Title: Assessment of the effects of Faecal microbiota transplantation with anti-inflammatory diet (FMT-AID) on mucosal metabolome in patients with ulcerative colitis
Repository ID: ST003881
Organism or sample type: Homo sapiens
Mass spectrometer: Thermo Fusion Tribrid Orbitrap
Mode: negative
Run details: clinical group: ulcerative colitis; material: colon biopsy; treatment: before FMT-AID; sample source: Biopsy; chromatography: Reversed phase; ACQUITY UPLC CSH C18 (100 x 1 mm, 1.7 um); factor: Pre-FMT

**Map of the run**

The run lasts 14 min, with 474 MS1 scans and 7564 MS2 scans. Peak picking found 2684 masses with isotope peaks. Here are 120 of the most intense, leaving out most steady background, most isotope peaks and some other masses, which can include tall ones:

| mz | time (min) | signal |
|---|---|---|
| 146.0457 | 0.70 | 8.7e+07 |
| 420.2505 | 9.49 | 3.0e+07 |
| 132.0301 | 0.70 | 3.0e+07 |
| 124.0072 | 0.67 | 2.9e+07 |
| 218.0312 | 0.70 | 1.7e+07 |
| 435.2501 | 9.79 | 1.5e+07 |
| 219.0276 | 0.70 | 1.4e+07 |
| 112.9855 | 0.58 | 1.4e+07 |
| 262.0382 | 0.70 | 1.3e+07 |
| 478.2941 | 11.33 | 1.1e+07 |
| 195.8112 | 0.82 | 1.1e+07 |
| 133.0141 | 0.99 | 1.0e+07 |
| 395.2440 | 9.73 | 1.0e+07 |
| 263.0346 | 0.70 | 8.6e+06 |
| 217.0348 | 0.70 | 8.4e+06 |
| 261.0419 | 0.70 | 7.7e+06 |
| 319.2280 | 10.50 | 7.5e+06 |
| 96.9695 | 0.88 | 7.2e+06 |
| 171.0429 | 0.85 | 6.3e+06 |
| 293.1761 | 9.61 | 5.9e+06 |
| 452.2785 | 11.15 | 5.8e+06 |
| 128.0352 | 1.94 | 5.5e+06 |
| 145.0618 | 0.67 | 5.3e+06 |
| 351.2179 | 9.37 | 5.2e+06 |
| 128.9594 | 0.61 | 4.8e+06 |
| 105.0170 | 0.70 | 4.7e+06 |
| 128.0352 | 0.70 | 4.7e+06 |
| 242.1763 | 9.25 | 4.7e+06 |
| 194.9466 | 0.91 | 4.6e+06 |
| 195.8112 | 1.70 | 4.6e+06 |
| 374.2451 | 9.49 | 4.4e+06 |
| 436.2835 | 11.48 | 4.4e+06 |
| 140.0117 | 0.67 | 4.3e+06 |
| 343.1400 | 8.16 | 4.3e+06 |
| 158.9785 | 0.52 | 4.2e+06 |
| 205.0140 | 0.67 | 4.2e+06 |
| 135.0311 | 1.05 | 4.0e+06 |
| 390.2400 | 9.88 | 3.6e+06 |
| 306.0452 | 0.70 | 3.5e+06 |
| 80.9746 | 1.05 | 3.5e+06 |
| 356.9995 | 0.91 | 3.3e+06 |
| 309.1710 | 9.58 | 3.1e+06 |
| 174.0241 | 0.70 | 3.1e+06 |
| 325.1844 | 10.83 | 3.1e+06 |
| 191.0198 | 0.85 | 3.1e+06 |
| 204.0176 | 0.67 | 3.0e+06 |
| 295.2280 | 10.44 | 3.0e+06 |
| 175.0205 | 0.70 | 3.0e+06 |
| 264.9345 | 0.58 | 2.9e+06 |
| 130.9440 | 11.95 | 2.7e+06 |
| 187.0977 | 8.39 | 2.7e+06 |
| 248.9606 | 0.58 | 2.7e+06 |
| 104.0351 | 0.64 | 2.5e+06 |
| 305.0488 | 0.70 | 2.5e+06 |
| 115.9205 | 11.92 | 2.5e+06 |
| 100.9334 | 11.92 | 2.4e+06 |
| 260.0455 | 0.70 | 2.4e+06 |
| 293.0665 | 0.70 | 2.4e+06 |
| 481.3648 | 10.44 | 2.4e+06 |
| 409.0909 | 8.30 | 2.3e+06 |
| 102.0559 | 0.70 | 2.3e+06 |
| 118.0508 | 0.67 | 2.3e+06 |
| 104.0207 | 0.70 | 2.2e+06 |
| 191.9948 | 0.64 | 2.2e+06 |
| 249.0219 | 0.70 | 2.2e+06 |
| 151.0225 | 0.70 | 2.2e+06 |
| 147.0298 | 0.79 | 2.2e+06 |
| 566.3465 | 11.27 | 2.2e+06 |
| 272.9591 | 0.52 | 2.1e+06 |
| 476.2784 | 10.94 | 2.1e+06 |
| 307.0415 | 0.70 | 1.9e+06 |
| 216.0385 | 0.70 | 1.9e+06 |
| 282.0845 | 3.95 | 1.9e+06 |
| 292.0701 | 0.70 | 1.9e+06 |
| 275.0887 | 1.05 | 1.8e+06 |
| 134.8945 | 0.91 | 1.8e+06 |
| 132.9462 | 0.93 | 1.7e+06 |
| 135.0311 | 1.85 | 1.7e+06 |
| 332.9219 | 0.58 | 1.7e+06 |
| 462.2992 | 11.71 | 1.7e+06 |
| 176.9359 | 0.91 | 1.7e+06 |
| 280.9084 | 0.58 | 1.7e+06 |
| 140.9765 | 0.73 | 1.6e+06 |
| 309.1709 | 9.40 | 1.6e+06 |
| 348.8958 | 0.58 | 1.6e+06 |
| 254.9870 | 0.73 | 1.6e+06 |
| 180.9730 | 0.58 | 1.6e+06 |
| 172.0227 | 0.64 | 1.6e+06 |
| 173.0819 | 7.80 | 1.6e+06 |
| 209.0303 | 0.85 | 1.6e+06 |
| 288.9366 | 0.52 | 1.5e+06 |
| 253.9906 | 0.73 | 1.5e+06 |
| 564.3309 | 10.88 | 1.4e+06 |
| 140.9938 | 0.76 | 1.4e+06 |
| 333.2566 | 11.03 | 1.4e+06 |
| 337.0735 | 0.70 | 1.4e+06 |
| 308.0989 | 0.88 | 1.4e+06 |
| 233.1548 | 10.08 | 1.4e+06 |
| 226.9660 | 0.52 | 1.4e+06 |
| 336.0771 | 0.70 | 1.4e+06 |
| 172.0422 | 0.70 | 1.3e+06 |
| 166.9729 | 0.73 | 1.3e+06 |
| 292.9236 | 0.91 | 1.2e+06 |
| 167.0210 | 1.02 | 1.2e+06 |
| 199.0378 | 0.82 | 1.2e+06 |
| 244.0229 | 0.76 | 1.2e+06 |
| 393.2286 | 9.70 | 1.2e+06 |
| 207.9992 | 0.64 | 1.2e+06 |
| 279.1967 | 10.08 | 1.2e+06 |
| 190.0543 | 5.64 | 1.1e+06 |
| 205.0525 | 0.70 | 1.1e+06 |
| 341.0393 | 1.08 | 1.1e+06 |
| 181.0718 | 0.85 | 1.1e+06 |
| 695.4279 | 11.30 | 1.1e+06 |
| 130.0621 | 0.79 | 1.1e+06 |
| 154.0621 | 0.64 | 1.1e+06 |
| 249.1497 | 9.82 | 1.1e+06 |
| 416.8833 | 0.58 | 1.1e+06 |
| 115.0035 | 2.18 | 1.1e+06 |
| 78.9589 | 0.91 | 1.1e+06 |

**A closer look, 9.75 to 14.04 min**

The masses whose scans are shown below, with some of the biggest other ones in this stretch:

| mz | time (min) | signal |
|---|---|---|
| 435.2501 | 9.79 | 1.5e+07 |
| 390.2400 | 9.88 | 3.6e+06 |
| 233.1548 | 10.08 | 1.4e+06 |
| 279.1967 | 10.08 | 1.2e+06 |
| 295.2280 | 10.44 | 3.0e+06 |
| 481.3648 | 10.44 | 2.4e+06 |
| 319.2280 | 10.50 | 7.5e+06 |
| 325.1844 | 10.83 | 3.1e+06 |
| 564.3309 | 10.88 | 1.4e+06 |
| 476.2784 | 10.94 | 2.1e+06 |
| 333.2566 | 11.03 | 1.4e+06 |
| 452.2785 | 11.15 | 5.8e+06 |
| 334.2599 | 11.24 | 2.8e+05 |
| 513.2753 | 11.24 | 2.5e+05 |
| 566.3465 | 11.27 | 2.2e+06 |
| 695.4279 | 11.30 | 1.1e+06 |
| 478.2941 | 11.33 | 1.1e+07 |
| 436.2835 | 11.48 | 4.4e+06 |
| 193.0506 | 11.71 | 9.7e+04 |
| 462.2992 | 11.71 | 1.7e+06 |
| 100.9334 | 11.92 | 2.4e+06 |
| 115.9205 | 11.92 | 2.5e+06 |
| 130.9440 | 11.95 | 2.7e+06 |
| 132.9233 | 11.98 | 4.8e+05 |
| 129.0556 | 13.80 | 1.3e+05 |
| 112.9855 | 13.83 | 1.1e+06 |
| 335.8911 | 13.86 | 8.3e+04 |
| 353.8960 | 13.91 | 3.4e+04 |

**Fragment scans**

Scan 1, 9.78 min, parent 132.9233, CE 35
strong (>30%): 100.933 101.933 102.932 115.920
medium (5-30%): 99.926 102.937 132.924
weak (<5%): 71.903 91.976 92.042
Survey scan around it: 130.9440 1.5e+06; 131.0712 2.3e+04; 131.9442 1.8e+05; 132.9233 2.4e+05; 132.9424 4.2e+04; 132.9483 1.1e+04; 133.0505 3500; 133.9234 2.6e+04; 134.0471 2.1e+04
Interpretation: Likely inorganic or metal-containing ion.

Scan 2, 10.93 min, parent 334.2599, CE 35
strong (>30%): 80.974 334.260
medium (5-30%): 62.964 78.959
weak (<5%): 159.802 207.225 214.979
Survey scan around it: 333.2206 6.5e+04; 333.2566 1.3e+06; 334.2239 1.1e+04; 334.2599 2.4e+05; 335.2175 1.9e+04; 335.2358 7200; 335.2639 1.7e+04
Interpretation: Likely formula C18H39O3P ([M-H]-, ion C18H38O3P-). The selected precursor is its M+1 isotope peak.

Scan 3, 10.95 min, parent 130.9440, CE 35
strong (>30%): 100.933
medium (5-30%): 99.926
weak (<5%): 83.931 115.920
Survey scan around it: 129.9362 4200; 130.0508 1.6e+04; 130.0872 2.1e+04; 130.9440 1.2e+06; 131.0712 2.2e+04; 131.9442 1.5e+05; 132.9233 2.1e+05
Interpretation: Likely inorganic or metal-containing ion.

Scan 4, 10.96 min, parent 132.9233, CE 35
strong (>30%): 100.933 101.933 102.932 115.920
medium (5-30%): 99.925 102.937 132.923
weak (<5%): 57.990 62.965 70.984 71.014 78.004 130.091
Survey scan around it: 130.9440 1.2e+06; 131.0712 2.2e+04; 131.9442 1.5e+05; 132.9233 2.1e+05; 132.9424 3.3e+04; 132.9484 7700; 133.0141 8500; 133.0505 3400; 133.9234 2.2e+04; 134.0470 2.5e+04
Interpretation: Likely inorganic or metal-containing ion.

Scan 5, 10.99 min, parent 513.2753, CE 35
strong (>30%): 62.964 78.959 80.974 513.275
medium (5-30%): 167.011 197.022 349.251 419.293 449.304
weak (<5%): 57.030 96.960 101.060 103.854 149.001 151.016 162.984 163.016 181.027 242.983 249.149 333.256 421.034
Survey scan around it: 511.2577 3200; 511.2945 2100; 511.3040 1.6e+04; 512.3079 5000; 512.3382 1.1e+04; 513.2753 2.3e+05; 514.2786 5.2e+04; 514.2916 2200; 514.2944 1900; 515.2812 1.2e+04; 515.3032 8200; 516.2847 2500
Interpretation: Ranked ion formulas (unconfirmed): C23H47O8P2-, score 0.88. Under C23H47O8P2-: assigned product ions: 419.293 C22H44O5P-, 349.251 C18H38O4P-, 167.011 C4H8O5P-, 80.974 H2O3P-, 78.959 O3P-.

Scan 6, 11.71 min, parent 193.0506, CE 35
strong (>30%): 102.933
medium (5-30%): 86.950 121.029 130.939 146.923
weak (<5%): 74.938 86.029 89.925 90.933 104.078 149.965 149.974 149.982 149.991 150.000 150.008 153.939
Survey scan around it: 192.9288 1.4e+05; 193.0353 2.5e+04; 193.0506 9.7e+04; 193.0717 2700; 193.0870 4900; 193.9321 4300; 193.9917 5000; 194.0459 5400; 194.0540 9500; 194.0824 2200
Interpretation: Tentative composition C10H9O4-. Some main peaks are unassigned, so the spectrum may be mixed. The spectrum may be mixed.

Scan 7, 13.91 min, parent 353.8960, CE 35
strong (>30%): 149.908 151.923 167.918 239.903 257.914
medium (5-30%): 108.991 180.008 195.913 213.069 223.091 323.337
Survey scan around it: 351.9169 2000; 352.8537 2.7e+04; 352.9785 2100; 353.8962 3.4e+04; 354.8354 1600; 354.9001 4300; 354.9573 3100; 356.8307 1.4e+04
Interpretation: Likely inorganic or metal-containing ion.

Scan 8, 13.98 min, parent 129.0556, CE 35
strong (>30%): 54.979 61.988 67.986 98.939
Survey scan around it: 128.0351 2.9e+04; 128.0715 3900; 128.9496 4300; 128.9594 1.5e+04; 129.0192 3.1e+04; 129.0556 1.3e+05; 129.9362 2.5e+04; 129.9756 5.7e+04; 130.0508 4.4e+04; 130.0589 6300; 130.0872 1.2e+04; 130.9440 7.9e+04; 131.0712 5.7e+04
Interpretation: Tentative composition C6H9O3-. A better scan would help confirm this. Some main peaks are unassigned, so the spectrum may be mixed.

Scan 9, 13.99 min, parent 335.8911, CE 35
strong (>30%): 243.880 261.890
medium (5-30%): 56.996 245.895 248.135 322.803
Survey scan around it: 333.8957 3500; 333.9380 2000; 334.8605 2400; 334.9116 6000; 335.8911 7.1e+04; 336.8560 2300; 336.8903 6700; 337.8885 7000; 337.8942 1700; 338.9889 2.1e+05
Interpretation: Likely inorganic or metal-containing ion. A better scan would help confirm this.

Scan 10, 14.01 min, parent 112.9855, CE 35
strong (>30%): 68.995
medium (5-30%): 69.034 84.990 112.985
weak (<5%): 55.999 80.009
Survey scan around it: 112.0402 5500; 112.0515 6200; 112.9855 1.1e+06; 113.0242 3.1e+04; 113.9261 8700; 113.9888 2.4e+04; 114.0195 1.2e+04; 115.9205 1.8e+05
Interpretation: [M-H]- of C2HF3O2, probably Trifluoroacetic acid, O=C(O)C(F)(F)F.
Candidates for C2HF3O2 [M-H]-, with the chance of each: Trifluoroacetic acid, O=C(O)C(F)(F)F 0.81 | something else 0.19
Peaks: 112.985 precursor | 84.990 CF3O- loss of CO | 68.995 CF3- loss of CO2

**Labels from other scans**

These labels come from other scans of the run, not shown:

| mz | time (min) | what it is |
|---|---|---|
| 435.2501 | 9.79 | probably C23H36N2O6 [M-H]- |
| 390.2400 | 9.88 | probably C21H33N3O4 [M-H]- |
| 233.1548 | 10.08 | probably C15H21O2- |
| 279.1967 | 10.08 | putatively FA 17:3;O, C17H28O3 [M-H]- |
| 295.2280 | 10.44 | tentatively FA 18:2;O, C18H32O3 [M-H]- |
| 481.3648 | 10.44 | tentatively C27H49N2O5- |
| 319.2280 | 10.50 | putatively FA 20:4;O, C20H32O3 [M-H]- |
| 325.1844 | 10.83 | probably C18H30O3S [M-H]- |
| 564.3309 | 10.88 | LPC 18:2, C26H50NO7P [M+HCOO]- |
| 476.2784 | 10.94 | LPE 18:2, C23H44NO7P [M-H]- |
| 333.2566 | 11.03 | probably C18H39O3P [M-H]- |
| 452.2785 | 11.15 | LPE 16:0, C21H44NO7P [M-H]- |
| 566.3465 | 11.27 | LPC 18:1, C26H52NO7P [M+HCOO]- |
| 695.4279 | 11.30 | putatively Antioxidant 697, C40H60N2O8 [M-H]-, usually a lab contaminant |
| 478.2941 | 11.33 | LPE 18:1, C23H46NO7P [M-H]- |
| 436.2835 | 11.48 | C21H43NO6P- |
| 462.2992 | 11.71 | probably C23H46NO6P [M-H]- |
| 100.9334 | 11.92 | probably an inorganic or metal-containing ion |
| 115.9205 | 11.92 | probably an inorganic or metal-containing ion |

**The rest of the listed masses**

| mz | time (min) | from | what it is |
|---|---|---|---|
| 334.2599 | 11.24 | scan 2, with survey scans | probably an isotope peak of 333.2566 |
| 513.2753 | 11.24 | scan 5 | unlabelled |
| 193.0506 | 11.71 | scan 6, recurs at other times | tentatively C10H9O4- (the spectrum may be mixed) (perhaps background, or a peak's tail) |
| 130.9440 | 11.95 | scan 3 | probably an inorganic or metal-containing ion |
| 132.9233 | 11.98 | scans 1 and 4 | probably an inorganic or metal-containing ion |
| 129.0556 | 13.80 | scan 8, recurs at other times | tentatively C6H9O3- (the spectrum may be mixed) (perhaps background, or a peak's tail) |
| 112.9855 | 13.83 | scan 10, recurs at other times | likely Trifluoroacetic acid, C2HF3O2 [M-H]-, usually a lab contaminant (perhaps background, or a peak's tail) |
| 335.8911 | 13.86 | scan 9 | probably an inorganic or metal-containing ion |
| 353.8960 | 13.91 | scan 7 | probably an inorganic or metal-containing ion |